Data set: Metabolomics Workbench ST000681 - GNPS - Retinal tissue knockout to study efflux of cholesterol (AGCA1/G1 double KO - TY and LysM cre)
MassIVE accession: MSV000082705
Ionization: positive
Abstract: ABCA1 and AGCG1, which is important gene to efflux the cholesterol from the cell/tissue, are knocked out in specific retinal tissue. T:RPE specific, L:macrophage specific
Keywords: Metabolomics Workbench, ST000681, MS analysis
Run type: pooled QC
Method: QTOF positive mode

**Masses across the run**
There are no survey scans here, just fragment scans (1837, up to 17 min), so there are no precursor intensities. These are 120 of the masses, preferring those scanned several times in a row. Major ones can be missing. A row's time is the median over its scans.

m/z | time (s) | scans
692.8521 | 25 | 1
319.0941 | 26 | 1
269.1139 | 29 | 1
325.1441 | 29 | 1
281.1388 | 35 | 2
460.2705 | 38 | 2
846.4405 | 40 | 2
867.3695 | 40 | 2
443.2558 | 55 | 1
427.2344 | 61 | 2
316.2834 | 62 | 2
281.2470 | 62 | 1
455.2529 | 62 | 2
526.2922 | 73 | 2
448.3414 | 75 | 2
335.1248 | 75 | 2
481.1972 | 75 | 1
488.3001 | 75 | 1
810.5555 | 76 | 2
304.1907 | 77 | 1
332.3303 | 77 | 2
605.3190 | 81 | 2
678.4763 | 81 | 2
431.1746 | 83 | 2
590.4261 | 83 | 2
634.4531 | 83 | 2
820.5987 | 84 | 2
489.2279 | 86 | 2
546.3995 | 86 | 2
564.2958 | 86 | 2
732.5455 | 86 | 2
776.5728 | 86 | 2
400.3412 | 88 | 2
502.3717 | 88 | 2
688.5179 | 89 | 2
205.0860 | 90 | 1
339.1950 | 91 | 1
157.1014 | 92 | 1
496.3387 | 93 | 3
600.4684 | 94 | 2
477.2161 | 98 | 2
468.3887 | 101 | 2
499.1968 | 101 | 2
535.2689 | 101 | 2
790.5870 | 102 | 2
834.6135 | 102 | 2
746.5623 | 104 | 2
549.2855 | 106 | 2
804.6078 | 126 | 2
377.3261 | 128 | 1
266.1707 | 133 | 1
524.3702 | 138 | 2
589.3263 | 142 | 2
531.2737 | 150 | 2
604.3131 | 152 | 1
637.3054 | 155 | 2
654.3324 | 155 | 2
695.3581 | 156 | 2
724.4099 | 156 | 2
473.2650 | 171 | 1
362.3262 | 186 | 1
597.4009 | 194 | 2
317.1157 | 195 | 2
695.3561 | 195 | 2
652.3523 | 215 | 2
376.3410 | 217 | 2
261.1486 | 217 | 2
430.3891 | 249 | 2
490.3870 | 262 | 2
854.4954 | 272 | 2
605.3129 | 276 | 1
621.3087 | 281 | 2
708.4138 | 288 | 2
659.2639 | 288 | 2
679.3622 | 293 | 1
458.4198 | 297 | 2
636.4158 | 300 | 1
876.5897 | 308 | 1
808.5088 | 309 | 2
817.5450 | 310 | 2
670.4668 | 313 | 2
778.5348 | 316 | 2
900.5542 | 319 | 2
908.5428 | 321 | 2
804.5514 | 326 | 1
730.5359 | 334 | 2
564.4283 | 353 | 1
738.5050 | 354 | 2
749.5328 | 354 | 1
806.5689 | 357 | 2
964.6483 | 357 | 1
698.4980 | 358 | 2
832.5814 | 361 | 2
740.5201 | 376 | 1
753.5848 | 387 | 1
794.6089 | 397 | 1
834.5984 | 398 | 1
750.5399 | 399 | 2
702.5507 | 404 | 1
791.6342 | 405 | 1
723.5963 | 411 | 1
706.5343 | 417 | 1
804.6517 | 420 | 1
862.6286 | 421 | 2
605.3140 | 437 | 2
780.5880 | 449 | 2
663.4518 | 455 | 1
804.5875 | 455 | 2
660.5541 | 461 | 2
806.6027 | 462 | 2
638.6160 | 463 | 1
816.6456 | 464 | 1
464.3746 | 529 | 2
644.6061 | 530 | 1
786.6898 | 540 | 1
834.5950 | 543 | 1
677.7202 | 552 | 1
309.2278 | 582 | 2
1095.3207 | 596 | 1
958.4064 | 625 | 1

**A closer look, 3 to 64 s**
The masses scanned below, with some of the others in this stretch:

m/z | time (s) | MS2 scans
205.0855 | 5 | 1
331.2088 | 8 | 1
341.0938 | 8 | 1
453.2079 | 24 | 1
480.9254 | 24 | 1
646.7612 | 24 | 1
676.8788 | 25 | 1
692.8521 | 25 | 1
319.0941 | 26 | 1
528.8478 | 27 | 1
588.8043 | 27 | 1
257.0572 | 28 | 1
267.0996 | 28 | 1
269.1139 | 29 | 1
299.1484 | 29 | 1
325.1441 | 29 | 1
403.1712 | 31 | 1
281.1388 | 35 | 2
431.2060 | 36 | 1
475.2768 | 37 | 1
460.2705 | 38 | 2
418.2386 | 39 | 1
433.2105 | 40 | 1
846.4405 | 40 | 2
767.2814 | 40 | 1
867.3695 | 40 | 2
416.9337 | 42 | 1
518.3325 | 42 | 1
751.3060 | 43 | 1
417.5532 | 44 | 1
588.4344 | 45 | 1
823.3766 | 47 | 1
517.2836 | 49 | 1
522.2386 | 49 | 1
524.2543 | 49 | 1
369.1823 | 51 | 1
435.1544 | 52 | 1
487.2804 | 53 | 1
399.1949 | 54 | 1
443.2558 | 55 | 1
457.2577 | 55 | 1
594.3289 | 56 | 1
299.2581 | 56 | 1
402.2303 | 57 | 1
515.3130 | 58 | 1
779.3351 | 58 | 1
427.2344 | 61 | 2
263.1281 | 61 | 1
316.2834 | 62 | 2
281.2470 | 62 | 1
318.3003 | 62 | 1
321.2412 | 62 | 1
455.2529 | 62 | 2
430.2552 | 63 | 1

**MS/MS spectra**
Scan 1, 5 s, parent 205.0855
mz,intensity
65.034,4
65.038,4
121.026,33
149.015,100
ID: The ion is C12H13O3+. This scan alone may not settle the call. Some main peaks are unassigned, so the spectrum may be mixed.

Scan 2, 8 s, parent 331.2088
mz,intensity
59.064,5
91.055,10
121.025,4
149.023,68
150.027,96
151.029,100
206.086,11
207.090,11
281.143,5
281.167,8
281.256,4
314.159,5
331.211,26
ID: The ion is C15H32NaO6+. This ion alone may not settle the call. Some main peaks are unassigned, so the spectrum may be mixed.

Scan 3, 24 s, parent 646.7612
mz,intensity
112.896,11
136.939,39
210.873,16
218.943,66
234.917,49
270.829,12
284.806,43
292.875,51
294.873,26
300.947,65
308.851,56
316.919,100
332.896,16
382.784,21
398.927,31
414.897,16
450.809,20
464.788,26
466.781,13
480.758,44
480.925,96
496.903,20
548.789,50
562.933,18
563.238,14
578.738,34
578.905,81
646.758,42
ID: Reads as inorganic or metal-containing ion.

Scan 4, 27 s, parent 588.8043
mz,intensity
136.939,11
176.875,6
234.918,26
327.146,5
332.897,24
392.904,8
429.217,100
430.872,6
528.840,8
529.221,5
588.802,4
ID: Reads as inorganic or metal-containing ion.

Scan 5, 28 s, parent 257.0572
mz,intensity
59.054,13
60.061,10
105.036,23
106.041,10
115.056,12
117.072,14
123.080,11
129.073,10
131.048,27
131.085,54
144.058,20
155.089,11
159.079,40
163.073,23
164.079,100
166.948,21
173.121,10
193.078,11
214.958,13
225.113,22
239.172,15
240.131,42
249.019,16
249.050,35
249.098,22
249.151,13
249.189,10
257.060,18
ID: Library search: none. No confident formula. By mass alone: 131.085 C10H11+.

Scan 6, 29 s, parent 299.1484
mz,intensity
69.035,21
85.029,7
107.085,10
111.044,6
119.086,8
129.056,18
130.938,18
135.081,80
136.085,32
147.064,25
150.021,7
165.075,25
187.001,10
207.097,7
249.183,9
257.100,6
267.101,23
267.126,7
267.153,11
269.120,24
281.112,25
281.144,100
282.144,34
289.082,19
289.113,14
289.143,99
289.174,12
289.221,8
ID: Tentative composition C15H23O6+. This ion alone may not settle the call. Some main peaks are unassigned, so the spectrum may be mixed.

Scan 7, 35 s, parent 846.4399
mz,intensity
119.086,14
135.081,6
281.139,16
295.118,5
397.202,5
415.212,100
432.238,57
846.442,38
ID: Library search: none. No confident formula. By mass alone: 135.081 C9H11O+, 119.086 C9H11+.

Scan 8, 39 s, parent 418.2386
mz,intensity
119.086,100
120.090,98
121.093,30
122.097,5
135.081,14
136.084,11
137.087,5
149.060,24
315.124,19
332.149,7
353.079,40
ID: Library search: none. No confident formula. By mass alone: 135.081 C9H11O+, 119.086 C9H11+.

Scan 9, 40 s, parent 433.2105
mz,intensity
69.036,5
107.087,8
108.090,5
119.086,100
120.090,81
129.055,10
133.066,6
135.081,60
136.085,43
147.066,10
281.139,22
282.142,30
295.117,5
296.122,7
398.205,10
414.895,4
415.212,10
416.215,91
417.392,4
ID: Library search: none. No confident formula. By mass alone: 135.081 C9H11O+, 129.055 C6H9O3+, 119.086 C9H11+.

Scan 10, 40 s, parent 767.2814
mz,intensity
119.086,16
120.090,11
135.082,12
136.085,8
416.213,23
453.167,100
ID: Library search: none. No confident formula. By mass alone: 135.082 C9H11O+, 119.086 C9H11+.

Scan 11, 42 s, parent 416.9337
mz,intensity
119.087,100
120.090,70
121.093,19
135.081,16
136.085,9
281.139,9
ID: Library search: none. No confident formula. By mass alone: 135.081 C9H11O+, 119.087 C9H11+.

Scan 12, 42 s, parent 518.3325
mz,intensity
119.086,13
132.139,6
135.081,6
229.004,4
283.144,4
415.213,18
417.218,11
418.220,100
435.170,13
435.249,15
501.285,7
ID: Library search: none. No confident formula. By mass alone: 135.081 C9H11O+, 132.139 C7H18NO+, 119.086 C9H11+.

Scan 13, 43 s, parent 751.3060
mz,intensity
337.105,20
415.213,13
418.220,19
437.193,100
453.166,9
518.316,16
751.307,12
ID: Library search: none. Formula candidates: C40H51N2O8S2+, score 0.25.

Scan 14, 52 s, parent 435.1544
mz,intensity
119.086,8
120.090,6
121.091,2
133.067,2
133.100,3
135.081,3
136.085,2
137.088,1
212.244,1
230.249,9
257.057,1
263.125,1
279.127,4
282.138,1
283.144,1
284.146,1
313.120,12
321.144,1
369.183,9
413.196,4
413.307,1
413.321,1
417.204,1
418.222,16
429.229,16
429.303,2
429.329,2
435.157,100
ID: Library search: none. No confident formula. By mass alone: 135.081 C9H11O+, 119.086 C9H11+.

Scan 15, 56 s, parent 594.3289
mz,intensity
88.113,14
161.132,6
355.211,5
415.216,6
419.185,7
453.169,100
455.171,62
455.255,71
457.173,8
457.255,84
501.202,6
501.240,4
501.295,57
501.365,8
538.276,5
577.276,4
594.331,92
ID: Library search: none. No confident formula. By mass alone: 161.132 C12H17+, 88.113 C5H14N+.

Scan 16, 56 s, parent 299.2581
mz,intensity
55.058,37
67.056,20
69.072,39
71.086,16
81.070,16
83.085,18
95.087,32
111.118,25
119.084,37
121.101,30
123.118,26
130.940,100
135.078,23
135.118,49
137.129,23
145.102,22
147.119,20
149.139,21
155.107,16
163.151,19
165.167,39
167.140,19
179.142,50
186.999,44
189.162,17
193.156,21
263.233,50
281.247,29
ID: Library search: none. No confident formula. By mass alone: 155.107 C9H15O2+, 123.118 C9H15+, 95.087 C7H11+, 83.085 C6H11+, 81.070 C6H9+, 71.086 C5H11+.

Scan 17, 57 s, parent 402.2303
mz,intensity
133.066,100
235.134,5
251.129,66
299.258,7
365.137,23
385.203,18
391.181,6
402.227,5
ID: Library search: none. Formula candidates: C20H36NO5S+, score 0.86. Under C20H36NO5S+: assigned product ions: 385.203 C20H33O5S+, 299.258 C18H35O3+, 251.129 C14H19O4+, 235.134 C14H19O3+, 133.066 C9H9O+.

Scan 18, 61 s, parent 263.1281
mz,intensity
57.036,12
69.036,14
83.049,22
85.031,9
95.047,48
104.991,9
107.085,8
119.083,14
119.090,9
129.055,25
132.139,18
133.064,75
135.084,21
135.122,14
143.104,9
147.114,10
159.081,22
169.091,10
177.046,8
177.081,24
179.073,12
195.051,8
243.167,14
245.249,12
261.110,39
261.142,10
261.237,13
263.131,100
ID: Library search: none. No confident formula. By mass alone: 132.139 C7H18NO+, 129.055 C6H9O3+.

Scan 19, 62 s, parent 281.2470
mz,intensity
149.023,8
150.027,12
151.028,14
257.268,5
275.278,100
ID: Tentative composition C18H33O2+. Some main peaks are unassigned, so the spectrum may be mixed.

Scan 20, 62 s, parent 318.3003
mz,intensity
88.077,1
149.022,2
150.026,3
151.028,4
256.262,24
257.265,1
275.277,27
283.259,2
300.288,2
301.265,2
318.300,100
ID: The ion is C18H40NO3+. This scan alone may not settle the call.

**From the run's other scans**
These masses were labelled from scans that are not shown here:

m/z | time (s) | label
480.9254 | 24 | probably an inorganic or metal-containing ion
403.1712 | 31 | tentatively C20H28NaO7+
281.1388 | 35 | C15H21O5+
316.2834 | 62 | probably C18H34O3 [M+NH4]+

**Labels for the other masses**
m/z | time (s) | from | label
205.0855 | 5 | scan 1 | probably C12H13O3+ (the spectrum may be mixed)
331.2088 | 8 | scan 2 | probably C15H32NaO6+ (the spectrum may be mixed)
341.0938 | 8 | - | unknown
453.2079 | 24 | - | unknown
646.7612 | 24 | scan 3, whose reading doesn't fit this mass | unknown
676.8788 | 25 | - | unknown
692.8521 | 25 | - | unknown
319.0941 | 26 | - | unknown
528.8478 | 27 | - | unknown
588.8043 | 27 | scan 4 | probably an inorganic or metal-containing ion
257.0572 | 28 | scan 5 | unknown
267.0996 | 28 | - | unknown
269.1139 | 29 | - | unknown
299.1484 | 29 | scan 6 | tentatively C15H23O6+ (the spectrum may be mixed)
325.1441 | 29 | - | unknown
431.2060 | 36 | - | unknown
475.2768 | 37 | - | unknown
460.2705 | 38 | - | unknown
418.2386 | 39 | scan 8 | unknown
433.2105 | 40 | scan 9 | unknown
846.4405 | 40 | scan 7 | unknown
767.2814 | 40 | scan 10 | unknown
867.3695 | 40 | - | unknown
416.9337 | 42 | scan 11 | unknown
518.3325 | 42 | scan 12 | unknown
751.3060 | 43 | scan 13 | unknown
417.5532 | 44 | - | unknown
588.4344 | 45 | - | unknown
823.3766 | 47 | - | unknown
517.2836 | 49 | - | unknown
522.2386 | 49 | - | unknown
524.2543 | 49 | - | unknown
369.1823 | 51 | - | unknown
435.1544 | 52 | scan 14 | unknown
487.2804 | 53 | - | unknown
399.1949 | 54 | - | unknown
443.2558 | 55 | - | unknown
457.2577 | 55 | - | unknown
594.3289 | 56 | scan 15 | unknown
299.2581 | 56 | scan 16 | unknown
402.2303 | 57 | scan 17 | unknown
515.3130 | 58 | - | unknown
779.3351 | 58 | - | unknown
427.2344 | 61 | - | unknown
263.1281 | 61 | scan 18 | unknown
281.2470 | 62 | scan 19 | tentatively C18H33O2+ (the spectrum may be mixed)
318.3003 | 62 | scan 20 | probably C18H40NO3+
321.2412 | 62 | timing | probably [M+Na]+ of the molecule that gives 316.2834 (C18H34O3)
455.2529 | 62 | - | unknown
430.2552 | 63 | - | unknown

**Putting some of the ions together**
- At 62 s, 2 masses probably come from one molecule, C18H34O3: 316.2834 [M+NH4]+ and 321.2412 [M+Na]+.